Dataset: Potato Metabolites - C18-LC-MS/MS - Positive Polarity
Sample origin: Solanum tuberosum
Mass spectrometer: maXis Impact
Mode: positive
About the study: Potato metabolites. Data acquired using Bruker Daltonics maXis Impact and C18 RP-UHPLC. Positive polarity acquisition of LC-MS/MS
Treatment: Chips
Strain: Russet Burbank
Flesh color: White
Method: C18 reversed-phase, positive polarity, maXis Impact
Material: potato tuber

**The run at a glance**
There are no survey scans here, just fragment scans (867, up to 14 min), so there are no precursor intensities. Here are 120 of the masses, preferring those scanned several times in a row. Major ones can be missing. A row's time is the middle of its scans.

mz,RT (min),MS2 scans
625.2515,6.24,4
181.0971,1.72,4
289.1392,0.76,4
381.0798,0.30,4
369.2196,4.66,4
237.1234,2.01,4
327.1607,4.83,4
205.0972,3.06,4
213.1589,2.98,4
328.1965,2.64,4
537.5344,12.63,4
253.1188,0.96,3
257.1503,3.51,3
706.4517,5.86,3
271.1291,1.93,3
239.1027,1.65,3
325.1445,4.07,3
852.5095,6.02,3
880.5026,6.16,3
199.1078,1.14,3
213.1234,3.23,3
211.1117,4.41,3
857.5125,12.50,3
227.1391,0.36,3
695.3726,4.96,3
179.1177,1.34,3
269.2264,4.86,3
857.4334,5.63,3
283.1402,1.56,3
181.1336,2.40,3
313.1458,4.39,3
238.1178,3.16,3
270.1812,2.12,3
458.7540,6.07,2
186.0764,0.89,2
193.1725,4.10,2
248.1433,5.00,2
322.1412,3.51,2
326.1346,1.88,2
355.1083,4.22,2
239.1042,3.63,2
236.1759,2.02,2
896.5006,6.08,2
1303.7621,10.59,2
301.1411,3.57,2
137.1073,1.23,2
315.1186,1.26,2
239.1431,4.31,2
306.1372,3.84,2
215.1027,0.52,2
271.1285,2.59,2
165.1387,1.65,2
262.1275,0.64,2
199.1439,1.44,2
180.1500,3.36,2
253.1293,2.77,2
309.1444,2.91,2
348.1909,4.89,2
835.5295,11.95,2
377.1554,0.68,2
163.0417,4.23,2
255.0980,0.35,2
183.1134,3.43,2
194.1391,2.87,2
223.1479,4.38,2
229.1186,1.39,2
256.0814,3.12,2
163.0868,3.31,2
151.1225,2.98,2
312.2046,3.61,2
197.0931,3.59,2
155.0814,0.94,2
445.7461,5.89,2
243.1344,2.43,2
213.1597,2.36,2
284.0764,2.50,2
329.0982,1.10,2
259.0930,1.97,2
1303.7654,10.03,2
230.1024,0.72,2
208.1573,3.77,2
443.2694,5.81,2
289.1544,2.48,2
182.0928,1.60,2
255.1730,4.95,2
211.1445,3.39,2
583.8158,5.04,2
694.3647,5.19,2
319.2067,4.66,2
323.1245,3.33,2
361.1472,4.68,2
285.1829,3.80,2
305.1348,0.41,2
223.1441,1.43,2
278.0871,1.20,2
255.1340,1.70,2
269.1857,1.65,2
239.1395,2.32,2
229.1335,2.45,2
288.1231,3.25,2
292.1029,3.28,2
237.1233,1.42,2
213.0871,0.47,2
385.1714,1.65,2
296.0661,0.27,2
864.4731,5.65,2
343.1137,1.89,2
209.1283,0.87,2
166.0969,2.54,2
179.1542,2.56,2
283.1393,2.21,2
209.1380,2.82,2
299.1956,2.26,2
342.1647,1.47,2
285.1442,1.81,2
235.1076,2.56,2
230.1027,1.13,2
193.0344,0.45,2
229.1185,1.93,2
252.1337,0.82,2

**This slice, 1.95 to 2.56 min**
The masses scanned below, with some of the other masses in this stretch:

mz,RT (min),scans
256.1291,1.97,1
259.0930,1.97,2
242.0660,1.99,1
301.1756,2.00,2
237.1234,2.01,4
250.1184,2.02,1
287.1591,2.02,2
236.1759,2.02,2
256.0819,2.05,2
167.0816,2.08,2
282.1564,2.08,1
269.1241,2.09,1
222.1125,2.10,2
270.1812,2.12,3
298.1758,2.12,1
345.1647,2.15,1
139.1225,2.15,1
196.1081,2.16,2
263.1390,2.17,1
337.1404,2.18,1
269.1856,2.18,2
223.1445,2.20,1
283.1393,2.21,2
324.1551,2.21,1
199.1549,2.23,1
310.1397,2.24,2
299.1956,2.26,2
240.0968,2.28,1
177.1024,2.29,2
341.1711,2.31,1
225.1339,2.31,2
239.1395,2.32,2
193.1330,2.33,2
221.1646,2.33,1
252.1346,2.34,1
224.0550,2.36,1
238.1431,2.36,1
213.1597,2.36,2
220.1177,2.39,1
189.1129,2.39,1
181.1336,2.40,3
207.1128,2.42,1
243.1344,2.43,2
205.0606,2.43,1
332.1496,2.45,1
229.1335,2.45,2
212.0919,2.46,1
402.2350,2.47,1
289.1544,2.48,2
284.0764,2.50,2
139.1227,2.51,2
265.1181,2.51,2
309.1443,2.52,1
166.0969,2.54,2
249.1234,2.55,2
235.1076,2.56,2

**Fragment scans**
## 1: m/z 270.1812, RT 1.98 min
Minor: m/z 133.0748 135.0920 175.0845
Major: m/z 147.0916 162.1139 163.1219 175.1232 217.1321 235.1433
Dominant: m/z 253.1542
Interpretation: Ion formula probably C13H24N3O3+.
Peak assignments: 133.0748 = C8H9N2+; 162.1139 = C10H14N2+•; 163.1219 = C10H15N2+ loss of C3H9NO3; 175.1232 = C11H15N2+; 217.1321 = C13H17N2O+ loss of 2 H2O + NH3; 235.1433 = C13H19N2O2+ loss of H2O + NH3; 253.1542 = C13H21N2O3+ loss of NH3

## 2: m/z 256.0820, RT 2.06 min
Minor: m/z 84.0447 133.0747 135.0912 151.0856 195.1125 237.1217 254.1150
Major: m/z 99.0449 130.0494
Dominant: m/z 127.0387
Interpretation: The ion is C11H14NO6+.
Peak assignments: 84.0447 = C4H6NO+ loss of C7H8O5; 99.0449 = C5H7O2+ loss of C6H7NO4; 127.0387 = C6H7O3+ loss of C5H7NO3; 130.0494 = C5H8NO3+ loss of C6H6O3

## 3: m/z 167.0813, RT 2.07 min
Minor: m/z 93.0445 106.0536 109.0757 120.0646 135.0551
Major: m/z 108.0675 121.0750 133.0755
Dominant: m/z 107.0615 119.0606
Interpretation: Likely formula C8H10N2O2 ([M+H]+, ion C8H11N2O2+).
Possible structures for C8H10N2O2 [M+H]+ (probability): [(7S)-7,8-dihydro-5H-pyrano[3,4-b]pyrazin-7-yl]methanol, OCC1Cc2nccnc2CO1 17%; 5,7,8,9-tetrahydrooxepino[3,4-b]pyrazin-8-ol, OC1COCc2nccnc2C1 17%; other 66%
Peak assignments: 93.0445 = C5H5N2+ loss of C3H6O2; 106.0536 = C6H6N2+•; 107.0615 = C6H7N2+ loss of C2H4O2; 109.0757 = C6H9N2+ loss of C2H2O2; 119.0606 = C7H7N2+ loss of CH4O2; 121.0750 = C7H9N2+ loss of CH2O2; 135.0551 = C7H7N2O+ loss of CH4O

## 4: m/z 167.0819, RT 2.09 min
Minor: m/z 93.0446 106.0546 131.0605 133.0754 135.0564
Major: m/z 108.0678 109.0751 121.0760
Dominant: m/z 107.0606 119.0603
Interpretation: The ion is C8H11N2O2+.
Peak assignments: 93.0446 = C5H5N2+ loss of C3H6O2; 107.0606 = C6H7N2+ loss of C2H4O2; 108.0678 = C6H8N2+•; 109.0751 = C6H9N2+ loss of C2H2O2; 119.0603 = C7H7N2+ loss of CH4O2; 121.0760 = C7H9N2+ loss of CH2O2; 131.0605 = C8H7N2+ loss of 2 H2O; 135.0564 = C7H7N2O+ loss of CH4O

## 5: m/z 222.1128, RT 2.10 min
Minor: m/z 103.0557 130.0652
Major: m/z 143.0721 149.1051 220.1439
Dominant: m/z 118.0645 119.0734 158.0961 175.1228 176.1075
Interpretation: Likely formula C12H15NO3 ([M+H]+, ion C12H16NO3+).
Possible structures for C12H15NO3 [M+H]+ (probability): 2-(2-oxopropylamino)-3-phenylpropanoic acid, CC(=O)CNC(Cc1ccccc1)C(=O)O 29%; other 71%
Peak assignments: 118.0645 = C8H8N+ loss of C4H8O3; 119.0734 = C8H9N+•; 130.0652 = C9H8N+ loss of C3H8O3; 143.0721 = C10H9N+•; 158.0961 = C11H12N+ loss of CH2O2 + H2O; 176.1075 = C11H14NO+ loss of CH2O2

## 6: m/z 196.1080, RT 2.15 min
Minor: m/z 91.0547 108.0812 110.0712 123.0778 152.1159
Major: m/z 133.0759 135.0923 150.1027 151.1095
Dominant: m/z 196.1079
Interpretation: The ion is C9H14N3O2+.
Peak assignments: 91.0547 = C7H7+ loss of C2H7N3O2; 108.0812 = C7H10N+ loss of C2H4N2O2; 110.0712 = C5H8N3+ loss of C4H6O2; 123.0778 = C6H9N3+•; 133.0759 = C8H9N2+ loss of CH5NO2; 150.1027 = C8H12N3+ loss of CH2O2; 151.1095 = C8H13N3+•; 196.1079 = precursor

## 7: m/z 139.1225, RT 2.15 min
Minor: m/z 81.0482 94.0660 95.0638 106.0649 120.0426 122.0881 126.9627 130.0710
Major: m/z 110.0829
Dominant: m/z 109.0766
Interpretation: Likely formula C8H14N2 ([M+H]+, ion C8H15N2+).
Possible structures for C8H14N2 [M+H]+ (probability): 6,6-dimethyl-2,3,5,7-tetrahydropyrrolo[1,2-a]imidazole, CC1(C)CC2=NCCN2C1 8%; 5-(2-methylbutan-2-yl)-1H-imidazole, CCC(C)(C)c1cnc[nH]1 7%; 2-pentan-3-yl-1H-imidazole, CCC(CC)c1ncc[nH]1 4%; other 81%
Peak assignments: 94.0660 = C6H8N+ loss of C2H7N; 109.0766 = C6H9N2+ loss of C2H6

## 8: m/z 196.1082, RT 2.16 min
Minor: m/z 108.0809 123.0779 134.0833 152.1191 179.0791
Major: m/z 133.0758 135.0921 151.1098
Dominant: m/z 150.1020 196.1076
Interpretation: The ion is C9H14N3O2+.
Peak assignments: 108.0809 = C7H10N+ loss of C2H4N2O2; 123.0779 = C6H9N3+•; 133.0758 = C8H9N2+ loss of CH5NO2; 134.0833 = C8H10N2+•; 150.1020 = C8H12N3+ loss of CH2O2; 151.1098 = C8H13N3+•; 152.1191 = C8H14N3+ loss of CO2; 196.1076 = precursor

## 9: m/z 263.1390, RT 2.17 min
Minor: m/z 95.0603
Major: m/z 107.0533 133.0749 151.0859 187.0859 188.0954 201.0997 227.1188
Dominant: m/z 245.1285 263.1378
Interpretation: Likely formula C14H18N2O3 ([M+H]+, ion C14H19N2O3+). This scan alone may not settle the call.
Peak assignments: 95.0603 = C5H7N2+ loss of C9H12O3; 133.0749 = C8H9N2+ loss of C6H10O3; 151.0859 = C8H11N2O+ loss of C6H8O2; 187.0859 = C11H11N2O+ loss of C3H8O2; 188.0954 = C11H12N2O+•; 227.1188 = C14H15N2O+ loss of 2 H2O; 245.1285 = C14H17N2O2+ loss of H2O; 263.1378 = precursor

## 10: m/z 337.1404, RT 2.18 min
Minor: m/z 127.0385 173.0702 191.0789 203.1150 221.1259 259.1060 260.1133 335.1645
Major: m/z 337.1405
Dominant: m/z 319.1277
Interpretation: Formula candidates: C16H21N2O6+ 0.56. The first would be C16H20N2O6 as [M+H]+. Under C16H21N2O6+: peaks explained: 319.1277 C16H19N2O5+, 260.1133 C11H18NO6+, 259.1060 C14H15N2O3+, 173.0702 C10H9N2O+, 127.0385 C6H7O3+.

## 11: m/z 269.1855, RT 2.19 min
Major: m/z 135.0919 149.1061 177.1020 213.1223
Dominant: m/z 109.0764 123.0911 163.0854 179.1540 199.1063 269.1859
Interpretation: Precursor loses C4H8 to 213.1223. Fragments with one fitting formula: 123.0911 C7H11N2+, 109.0764 C6H9N2+. Formula candidates: C14H25N2O3+ 0.47.

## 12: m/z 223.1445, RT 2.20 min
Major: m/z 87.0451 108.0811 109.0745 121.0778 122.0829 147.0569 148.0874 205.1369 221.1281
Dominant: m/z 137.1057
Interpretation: Ion formula probably C12H19N2O2+. Some main peaks are unassigned, so the spectrum may be mixed.

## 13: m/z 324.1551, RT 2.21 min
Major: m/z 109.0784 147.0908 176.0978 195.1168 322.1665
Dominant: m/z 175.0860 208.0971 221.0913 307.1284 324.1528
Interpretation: Ion formula probably C15H22N3O5+.
Peak assignments: 175.0860 = C10H11N2O+ loss of C5H11NO4; 208.0971 = C11H14NO3+ loss of C4H8N2O2; 221.0913 = C11H13N2O3+ loss of C4H9NO2; 307.1284 = C15H19N2O5+ loss of NH3; 324.1528 = precursor

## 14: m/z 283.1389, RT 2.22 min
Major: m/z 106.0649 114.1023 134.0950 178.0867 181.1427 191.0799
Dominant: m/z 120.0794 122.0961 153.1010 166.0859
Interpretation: Fragments with one fitting formula: 122.0961 C8H12N+, 106.0649 C7H8N+.

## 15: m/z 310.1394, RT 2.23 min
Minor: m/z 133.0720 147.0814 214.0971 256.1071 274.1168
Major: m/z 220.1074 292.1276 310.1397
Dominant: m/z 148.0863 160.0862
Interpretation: Likely formula C14H19N3O5 ([M+H]+, ion C14H20N3O5+).
Possible structures for C14H19N3O5 [M+H]+ (probability): Cn1cc2cc(NCC(=O)C(O)C(O)C(O)CO)ccc2n1 (in silico) 13%; other 87%
Peak assignments: 148.0863 = C8H10N3+ loss of C6H10O5; 160.0862 = C9H10N3+ loss of C5H10O5; 214.0971 = C12H12N3O+; 220.1074 = C11H14N3O2+ loss of C3H6O3; 256.1071 = C14H14N3O2+ loss of 3 H2O; 274.1168 = C14H16N3O3+ loss of 2 H2O; 292.1276 = C14H18N3O4+ loss of H2O; 310.1397 = precursor

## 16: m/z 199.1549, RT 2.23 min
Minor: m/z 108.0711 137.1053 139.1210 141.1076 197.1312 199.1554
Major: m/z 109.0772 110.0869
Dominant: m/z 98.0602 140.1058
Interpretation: Not annotated.

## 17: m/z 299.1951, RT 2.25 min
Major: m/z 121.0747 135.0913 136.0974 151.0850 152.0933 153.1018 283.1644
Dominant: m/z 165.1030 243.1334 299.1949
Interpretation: Ion formula probably C15H27N2O4+.
Peak assignments: 121.0747 = C7H9N2+ loss of C8H18O4; 136.0974 = C5H14NO3+ loss of C10H13NO; 152.0933 = C8H12N2O+•; 153.1018 = C8H13N2O+ loss of C7H14O3; 165.1030 = C9H13N2O+ loss of C6H14O3; 243.1334 = C11H19N2O4+ loss of C4H8; 283.1644 = C14H23N2O4+ loss of CH4; 299.1949 = precursor

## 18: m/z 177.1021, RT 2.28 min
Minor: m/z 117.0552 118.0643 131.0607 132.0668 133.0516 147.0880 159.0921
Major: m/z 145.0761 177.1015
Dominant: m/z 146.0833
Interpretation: Likely formula C10H12N2O ([M+H]+, ion C10H13N2O+).
Peak assignments: 118.0643 = C8H8N+ loss of C2H5NO; 131.0607 = C8H7N2+ loss of C2H6O; 145.0761 = C9H9N2+ loss of CH4O; 146.0833 = C9H10N2+•; 159.0921 = C10H11N2+ loss of H2O; 177.1015 = precursor

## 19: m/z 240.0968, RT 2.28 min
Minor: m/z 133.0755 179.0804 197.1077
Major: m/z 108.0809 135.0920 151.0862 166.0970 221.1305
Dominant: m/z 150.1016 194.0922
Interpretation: Ion formula probably C10H14N3O4+.
Possible structures for C10H13N3O4 [M+H]+ (probability): NC(Cn1c2c(c(=O)[nH]c1=O)CCC2)C(=O)O 38%; NC(C(=O)O)c1nc(C(=O)O)c2n1CCCC2 4%; other 58%
Peak assignments: 108.0809 = C7H10N+ loss of C3H4N2O4; 133.0755 = C8H9N2+ loss of C2H5NO4; 150.1016 = C8H12N3+ loss of C2H2O4; 151.0862 = C8H11N2O+ loss of C2H3NO3; 166.0970 = C8H12N3O+ loss of C2H2O3; 179.0804 = C9H11N2O2+ loss of CH3NO2; 194.0922 = C9H12N3O2+ loss of CH2O2

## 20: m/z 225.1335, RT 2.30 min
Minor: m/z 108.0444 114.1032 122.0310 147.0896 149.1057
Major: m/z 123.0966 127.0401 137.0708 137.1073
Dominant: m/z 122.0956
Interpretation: Ion formula probably C10H17N4O2+. The call may need more than this one scan.
Peak assignments: 108.0444 = C6H6NO+ loss of C4H11N3O; 114.1032 = C5H12N3+ loss of C5H5NO2; 122.0956 = C8H12N+ loss of C2H5N3O2; 137.0708 = C7H9N2O+ loss of C3H8N2O; 137.1073 = C8H13N2+ loss of C2H4N2O2

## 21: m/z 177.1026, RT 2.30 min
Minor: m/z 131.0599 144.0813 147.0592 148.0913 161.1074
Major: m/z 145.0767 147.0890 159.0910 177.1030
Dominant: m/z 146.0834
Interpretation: Likely formula C10H12N2O ([M+H]+, ion C10H13N2O+).
Peak assignments: 131.0599 = C8H7N2+ loss of C2H6O; 145.0767 = C9H9N2+ loss of CH4O; 146.0834 = C9H10N2+•; 159.0910 = C10H11N2+ loss of H2O; 177.1030 = precursor

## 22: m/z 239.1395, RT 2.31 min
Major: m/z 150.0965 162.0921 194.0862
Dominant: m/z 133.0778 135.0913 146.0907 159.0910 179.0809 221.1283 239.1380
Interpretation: Ion formula probably C12H19N2O3+.
Possible structures for C12H18N2O3 [M+H]+ (probability): N-[3-[bis(2-hydroxyethyl)amino]phenyl]acetamide, CC(=O)Nc1cccc(N(CCO)CCO)c1 29%; other 71%
Peak assignments: 159.0910 = C10H11N2+; 162.0921 = C10H12NO+ loss of C2H7NO2; 179.0809 = C9H11N2O2+ loss of C3H8O; 221.1283 = C12H17N2O2+ loss of H2O; 239.1380 = precursor

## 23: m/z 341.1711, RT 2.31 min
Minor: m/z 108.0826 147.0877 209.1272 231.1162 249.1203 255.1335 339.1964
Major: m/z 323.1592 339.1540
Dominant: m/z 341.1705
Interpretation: Precursor loses H2O to 323.1592, C5H8O4 to 209.1272. Formula candidates: C16H25N2O6+ 0.66. The first would be C16H24N2O6 as [M+H]+. Under C16H25N2O6+: assigned ions: 323.1592 C16H23N2O5+, 255.1335 C12H19N2O4+, 209.1272 C11H17N2O2+.

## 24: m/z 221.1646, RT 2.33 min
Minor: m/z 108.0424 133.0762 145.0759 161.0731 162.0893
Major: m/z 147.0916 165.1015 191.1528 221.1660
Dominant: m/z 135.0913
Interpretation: Likely formula C13H20N2O ([M+H]+, ion C13H21N2O+).
Peak assignments: 133.0762 = C8H9N2+ loss of C5H12O; 165.1015 = C9H13N2O+ loss of C4H8; 191.1528 = C12H19N2+ loss of CH2O; 221.1660 = precursor

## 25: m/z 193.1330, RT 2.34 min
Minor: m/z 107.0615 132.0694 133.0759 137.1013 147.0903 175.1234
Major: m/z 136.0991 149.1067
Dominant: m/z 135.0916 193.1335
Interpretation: Likely formula C11H16N2O ([M+H]+, ion C11H17N2O+).
Peak assignments: 107.0615 = C6H7N2+ loss of C5H10O; 133.0759 = C8H9N2+ loss of C3H8O; 136.0991 = C8H12N2+•; 149.1067 = C9H13N2+ loss of C2H4O; 175.1234 = C11H15N2+ loss of H2O; 193.1335 = precursor

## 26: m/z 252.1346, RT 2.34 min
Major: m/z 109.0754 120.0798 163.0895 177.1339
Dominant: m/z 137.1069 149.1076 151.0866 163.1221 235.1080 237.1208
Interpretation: Likely formula C12H17N3O3 ([M+H]+, ion C12H18N3O3+).
Peak assignments: 109.0754 = C6H9N2+ loss of C6H9NO3; 120.0798 = C8H10N+ loss of C4H8N2O3; 137.1069 = C8H13N2+ loss of C4H5NO3; 149.1076 = C9H13N2+ loss of C3H5NO3; 151.0866 = C8H11N2O+ loss of C4H7NO2; 163.1221 = C10H15N2+ loss of C2H3NO3; 235.1080 = C12H15N2O3+ loss of NH3

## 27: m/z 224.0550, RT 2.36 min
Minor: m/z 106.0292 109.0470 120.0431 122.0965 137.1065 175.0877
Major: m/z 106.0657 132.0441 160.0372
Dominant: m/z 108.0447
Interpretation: The ion is C10H10NO5+.
Possible structures for C10H9NO5 [M+H]+ (probability): 4-(2-amino-5-hydroxyphenyl)-2,4-dioxobutanoic acid, Nc1ccc(O)cc1C(=O)CC(=O)C(=O)O 8%; 3-(1-carboxyvinyloxy)anthranilic acid, C=C(Oc1cccc(C(=O)O)c1N)C(=O)O 6%; other 86%
Peak assignments: 106.0292 = C6H4NO+ loss of C4H6O4; 106.0657 = C7H8N+ loss of C3H2O5; 108.0447 = C6H6NO+ loss of C4H4O4; 120.0431 = C7H6NO+ loss of C3H4O4; 132.0441 = C8H6NO+ loss of C2H4O4

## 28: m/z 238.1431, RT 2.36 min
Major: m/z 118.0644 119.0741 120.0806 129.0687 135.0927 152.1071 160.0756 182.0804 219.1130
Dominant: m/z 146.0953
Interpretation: Likely formula C13H19NO3 ([M+H]+, ion C13H20NO3+).
Peak assignments: 118.0644 = C8H8N+ loss of C5H12O3; 119.0741 = C8H9N+•; 120.0806 = C8H10N+ loss of C5H10O3; 129.0687 = C10H9+; 146.0953 = C10H12N+ loss of C3H8O3; 152.1071 = C9H14NO+ loss of C4H6O2; 160.0756 = C10H10NO+; 182.0804 = C9H12NO3+ loss of C4H8

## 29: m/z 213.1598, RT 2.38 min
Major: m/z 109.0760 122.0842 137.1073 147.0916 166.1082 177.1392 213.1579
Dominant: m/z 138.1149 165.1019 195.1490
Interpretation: The ion is C11H21N2O2+. Likely class: Azoles.
Peak assignments: 109.0760 = C6H9N2+ loss of C5H12O2; 122.0842 = C7H10N2+•; 137.1073 = C8H13N2+ loss of C3H8O2; 165.1019 = C9H13N2O+; 177.1392 = C11H17N2+ loss of 2 H2O; 195.1490 = C11H19N2O+ loss of H2O; 213.1579 = precursor

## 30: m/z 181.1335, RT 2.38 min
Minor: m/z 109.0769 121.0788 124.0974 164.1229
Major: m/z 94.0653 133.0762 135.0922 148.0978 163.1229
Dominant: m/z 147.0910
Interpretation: Likely formula C10H16N2O ([M+H]+, ion C10H17N2O+).
Peak assignments: 94.0653 = C6H8N+ loss of C4H9NO; 109.0769 = C6H9N2+ loss of C4H8O; 133.0762 = C8H9N2+; 163.1229 = C10H15N2+ loss of H2O

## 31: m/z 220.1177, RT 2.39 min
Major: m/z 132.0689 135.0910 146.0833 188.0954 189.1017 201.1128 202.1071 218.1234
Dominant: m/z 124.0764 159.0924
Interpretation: The ion is C9H18NO5+. This scan alone may not settle the call. Some main peaks are unassigned, so the spectrum may be mixed.

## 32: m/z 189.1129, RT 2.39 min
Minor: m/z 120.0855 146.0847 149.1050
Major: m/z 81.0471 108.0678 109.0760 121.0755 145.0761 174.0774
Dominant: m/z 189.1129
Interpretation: Fragments with one fitting formula: 121.0755 C7H9N2+, 109.0760 C6H9N2+. Formula candidates: C10H13N4+ 0.25.

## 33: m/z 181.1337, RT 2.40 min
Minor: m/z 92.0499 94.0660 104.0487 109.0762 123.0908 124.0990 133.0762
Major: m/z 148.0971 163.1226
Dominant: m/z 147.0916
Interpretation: Likely formula C10H16N2O ([M+H]+, ion C10H17N2O+).
Peak assignments: 92.0499 = C6H6N+ loss of C4H11NO; 94.0660 = C6H8N+ loss of C4H9NO; 104.0487 = C7H6N+; 109.0762 = C6H9N2+ loss of C4H8O; 123.0908 = C7H11N2+ loss of C3H6O; 133.0762 = C8H9N2+; 163.1226 = C10H15N2+ loss of H2O

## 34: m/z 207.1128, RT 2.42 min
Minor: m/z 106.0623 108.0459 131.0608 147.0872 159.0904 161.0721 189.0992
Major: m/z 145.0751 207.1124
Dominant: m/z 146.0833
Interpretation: Likely formula C11H14N2O2 ([M+H]+, ion C11H15N2O2+).
Possible structures for C11H14N2O2 [M+H]+ (probability): 3-(5,6,7,8-tetrahydro-1,8-naphthyridin-2-yl)propanoic acid, O=C(O)CCc1ccc2c(n1)NCCC2 10%; other 90%
Peak assignments: 131.0608 = C8H7N2+ loss of C3H8O2; 145.0751 = C9H9N2+ loss of C2H6O2; 146.0833 = C9H10N2+•; 159.0904 = C10H11N2+ loss of CH4O2; 161.0721 = C9H9N2O+ loss of C2H6O; 207.1124 = precursor

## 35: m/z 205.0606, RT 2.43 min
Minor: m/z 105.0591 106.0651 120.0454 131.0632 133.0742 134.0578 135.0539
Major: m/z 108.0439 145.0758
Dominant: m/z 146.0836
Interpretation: Ion formula probably C10H9N2O3+. The call may need more than this one scan. Some main peaks are unassigned, so the spectrum may be mixed.

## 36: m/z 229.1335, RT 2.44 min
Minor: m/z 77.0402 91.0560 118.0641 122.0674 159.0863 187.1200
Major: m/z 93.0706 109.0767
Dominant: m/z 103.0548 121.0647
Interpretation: Likely formula C14H16N2O ([M+H]+, ion C14H17N2O+).
Peak assignments: 93.0706 = C7H9+ loss of C7H8N2O; 103.0548 = C8H7+ loss of C6H10N2O; 109.0767 = C6H9N2+ loss of C8H8O; 118.0641 = C8H8N+ loss of C6H9NO; 121.0647 = C8H9O+ loss of C6H8N2

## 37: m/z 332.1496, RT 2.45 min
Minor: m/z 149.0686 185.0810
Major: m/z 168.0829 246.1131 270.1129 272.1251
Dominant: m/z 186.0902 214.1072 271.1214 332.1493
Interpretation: Ion formula probably C18H22NO5+.
Peak assignments: 185.0810 = C9H13O4+ loss of C9H9NO; 186.0902 = C12H12NO+ loss of C6H10O4; 214.1072 = C10H16NO4+ loss of C8H6O; 246.1131 = C14H16NO3+ loss of C4H6O2; 270.1129 = C16H16NO3+ loss of C2H6O2; 271.1214 = C16H17NO3+•; 332.1493 = precursor

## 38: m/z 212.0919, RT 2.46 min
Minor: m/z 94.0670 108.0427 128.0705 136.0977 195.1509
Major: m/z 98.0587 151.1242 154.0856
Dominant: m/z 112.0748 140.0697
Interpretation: Likely formula C10H13NO4 ([M+H]+, ion C10H14NO4+).

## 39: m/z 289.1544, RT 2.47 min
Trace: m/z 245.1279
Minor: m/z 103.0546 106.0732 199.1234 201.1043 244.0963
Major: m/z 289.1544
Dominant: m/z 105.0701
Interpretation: Likely formula C16H20N2O3 ([M+H]+, ion C16H21N2O3+).
Peak assignments: 103.0546 = C8H7+ loss of C8H14N2O3; 105.0701 = C8H9+ loss of C8H12N2O3; 199.1234 = C13H15N2+ loss of C3H6O3; 244.0963 = C14H14NO3+ loss of C2H7N; 245.1279 = C14H17N2O2+ loss of C2H4O; 289.1544 = precursor

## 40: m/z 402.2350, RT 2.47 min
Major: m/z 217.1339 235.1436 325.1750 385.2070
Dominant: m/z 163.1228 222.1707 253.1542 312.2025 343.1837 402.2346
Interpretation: Likely formula C17H31N5O6 ([M+H]+, ion C17H32N5O6+).
Peak assignments: 163.1228 = C10H15N2+; 217.1339 = C13H17N2O+; 222.1707 = C11H20N5+ loss of C6H12O6; 235.1436 = C13H19N2O2+ loss of C4H13N3O4; 253.1542 = C13H21N2O3+ loss of C4H11N3O3; 312.2025 = C14H26N5O3+ loss of C3H6O3; 325.1750 = C16H25N2O5+ loss of CH7N3O; 343.1837 = C16H27N2O6+ loss of CH5N3; 385.2070 = C17H29N4O6+ loss of NH3; 402.2346 = precursor

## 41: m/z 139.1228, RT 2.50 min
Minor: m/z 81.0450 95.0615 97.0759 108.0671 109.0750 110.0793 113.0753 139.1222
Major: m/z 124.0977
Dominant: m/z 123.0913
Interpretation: Ion formula probably C8H15N2+. The call may need more than this one scan.
Peak assignments: 81.0450 = C4H5N2+ loss of C4H10; 95.0615 = C5H7N2+ loss of C3H8; 97.0759 = C5H9N2+ loss of C3H6; 109.0750 = C6H9N2+ loss of C2H6; 123.0913 = C7H11N2+ loss of CH4; 139.1222 = precursor

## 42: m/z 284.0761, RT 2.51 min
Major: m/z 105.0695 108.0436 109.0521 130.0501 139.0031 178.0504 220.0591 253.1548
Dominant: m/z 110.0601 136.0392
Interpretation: Ion formula probably C12H14NO7+.
Peak assignments: 105.0695 = C8H9+ loss of C4H5NO7; 108.0436 = C6H6NO+ loss of C6H8O6; 109.0521 = C6H7NO+•; 110.0601 = C6H8NO+ loss of C6H6O6; 130.0501 = C5H8NO3+ loss of C7H6O4; 136.0392 = C7H6NO2+ loss of C5H8O5; 178.0504 = C9H8NO3+ loss of C3H6O4; 220.0591 = C11H10NO4+ loss of CH2O2 + H2O

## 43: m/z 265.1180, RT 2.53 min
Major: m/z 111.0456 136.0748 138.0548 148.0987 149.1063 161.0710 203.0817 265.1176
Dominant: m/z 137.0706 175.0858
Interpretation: Ion formula probably C13H17N2O4+.
Peak assignments: 136.0748 = C8H10NO+ loss of C5H7NO3; 137.0706 = C7H9N2O+ loss of C6H8O3; 138.0548 = C7H8NO2+ loss of C6H9NO2; 148.0987 = C9H12N2+•; 149.1063 = C9H13N2+ loss of C4H4O4; 161.0710 = C9H9N2O+ loss of C4H8O3; 175.0858 = C10H11N2O+ loss of C3H6O3; 203.0817 = C11H11N2O2+ loss of C2H6O2; 265.1176 = precursor

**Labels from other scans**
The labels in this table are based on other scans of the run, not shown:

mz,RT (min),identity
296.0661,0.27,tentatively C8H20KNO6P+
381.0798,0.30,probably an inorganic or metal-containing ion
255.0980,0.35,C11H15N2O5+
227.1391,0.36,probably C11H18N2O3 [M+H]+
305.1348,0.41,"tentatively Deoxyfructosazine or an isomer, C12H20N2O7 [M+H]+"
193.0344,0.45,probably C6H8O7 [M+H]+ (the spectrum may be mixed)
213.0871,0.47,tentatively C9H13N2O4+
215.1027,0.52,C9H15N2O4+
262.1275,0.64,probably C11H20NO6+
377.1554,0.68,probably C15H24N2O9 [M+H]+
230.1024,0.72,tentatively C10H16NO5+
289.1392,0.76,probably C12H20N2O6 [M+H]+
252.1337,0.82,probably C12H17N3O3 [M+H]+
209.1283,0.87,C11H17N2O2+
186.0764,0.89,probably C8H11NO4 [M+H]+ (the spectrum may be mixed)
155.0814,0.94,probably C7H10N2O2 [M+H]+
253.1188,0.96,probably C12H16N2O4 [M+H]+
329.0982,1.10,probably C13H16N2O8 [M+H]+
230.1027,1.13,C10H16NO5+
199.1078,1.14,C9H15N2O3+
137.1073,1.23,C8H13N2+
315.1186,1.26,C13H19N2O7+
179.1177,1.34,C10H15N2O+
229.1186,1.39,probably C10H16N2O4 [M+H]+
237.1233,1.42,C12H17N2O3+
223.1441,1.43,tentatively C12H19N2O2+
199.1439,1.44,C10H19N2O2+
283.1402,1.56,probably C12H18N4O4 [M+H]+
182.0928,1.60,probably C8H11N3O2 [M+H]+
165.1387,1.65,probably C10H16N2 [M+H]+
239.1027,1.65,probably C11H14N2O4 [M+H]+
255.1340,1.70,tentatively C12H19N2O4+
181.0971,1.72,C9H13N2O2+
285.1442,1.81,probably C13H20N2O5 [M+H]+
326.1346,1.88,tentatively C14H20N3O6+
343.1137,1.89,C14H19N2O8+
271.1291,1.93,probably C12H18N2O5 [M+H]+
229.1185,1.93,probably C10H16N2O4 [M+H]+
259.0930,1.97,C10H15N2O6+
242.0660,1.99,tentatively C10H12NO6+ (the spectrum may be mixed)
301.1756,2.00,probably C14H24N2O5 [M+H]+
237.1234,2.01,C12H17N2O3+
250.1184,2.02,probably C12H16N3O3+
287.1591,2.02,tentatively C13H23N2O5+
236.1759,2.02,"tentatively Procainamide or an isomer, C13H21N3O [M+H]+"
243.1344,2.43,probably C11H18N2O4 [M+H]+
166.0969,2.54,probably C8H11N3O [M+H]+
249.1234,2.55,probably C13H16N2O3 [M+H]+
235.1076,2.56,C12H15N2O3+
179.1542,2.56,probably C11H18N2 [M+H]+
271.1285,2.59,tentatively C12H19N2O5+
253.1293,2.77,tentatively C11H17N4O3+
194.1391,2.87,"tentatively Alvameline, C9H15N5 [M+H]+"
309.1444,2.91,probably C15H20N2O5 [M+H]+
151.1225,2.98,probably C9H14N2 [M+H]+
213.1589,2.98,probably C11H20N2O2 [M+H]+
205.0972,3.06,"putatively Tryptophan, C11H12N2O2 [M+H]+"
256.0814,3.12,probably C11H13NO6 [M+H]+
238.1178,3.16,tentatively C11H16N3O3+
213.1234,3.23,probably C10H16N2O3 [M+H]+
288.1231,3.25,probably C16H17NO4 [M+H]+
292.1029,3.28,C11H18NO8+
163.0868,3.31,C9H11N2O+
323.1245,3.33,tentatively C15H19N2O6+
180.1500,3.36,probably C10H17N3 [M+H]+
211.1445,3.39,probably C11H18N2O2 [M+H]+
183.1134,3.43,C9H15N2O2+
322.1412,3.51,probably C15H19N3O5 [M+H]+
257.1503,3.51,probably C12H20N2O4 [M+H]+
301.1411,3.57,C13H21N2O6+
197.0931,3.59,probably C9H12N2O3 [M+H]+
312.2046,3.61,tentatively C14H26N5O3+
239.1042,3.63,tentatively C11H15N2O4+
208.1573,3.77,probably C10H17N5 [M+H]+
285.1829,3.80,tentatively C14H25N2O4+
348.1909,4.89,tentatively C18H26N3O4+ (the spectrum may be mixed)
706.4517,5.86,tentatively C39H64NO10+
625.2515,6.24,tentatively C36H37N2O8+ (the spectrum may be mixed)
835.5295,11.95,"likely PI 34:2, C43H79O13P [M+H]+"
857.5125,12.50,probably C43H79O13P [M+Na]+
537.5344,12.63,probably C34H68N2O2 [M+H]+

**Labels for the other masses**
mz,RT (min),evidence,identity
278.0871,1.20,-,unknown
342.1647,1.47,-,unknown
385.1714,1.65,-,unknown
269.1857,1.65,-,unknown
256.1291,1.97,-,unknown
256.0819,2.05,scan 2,C11H14NO6+
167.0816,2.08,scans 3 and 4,probably C8H10N2O2 [M+H]+
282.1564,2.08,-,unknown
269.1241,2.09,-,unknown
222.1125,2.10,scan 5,probably C12H15NO3 [M+H]+
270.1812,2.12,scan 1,tentatively C13H24N3O3+
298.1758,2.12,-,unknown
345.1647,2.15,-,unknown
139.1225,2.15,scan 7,probably C8H14N2 [M+H]+
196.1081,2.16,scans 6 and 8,C9H14N3O2+
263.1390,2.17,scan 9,probably C14H18N2O3 [M+H]+
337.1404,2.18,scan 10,unknown
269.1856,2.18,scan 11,unknown
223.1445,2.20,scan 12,tentatively C12H19N2O2+ (the spectrum may be mixed)
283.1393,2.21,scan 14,unknown
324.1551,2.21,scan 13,tentatively C15H22N3O5+
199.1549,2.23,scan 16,unknown
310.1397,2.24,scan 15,probably C14H19N3O5 [M+H]+
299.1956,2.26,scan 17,tentatively C15H27N2O4+
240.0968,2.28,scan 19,tentatively C10H14N3O4+
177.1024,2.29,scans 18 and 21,probably C10H12N2O [M+H]+
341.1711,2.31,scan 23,unknown
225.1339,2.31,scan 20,tentatively C10H17N4O2+
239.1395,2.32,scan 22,tentatively C12H19N2O3+
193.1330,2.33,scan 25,probably C11H16N2O [M+H]+
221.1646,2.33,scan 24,probably C13H20N2O [M+H]+
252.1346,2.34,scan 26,probably C12H17N3O3 [M+H]+
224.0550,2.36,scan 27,C10H10NO5+
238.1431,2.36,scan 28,probably C13H19NO3 [M+H]+
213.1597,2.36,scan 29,C11H21N2O2+
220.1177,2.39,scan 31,probably C9H18NO5+ (the spectrum may be mixed)
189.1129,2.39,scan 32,unknown
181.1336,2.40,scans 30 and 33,probably C10H16N2O [M+H]+
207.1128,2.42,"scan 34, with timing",probably [M+H-2H2O]+ of the molecule that gives 243.1344 (C11H18N2O4)
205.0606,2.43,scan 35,tentatively C10H9N2O3+ (the spectrum may be mixed)
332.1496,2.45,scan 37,tentatively C18H22NO5+
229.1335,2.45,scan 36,probably C14H16N2O [M+H]+
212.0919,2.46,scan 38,probably C10H13NO4 [M+H]+
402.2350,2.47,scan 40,probably C17H31N5O6 [M+H]+
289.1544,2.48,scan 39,probably C16H20N2O3 [M+H]+
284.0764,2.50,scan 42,tentatively C12H14NO7+
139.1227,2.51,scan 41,tentatively C8H15N2+
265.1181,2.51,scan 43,tentatively C13H17N2O4+
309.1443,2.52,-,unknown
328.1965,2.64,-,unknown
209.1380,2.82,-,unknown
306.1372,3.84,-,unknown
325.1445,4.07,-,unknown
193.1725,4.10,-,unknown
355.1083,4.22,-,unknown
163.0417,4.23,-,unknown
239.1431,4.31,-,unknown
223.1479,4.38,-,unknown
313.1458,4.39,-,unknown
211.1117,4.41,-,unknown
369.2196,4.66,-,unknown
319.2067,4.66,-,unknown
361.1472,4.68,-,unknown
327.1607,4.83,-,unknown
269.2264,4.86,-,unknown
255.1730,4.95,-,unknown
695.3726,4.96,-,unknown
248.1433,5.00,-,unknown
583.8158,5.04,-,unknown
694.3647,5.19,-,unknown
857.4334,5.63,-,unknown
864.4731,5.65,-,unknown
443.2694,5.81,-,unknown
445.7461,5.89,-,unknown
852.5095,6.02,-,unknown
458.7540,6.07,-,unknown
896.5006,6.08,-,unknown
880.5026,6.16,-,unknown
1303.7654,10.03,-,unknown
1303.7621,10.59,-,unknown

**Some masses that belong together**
- At 2.43 min, 2 masses probably come from one molecule, C11H18N2O4: 243.1344 [M+H]+ and 207.1128 [M+H-2H2O]+.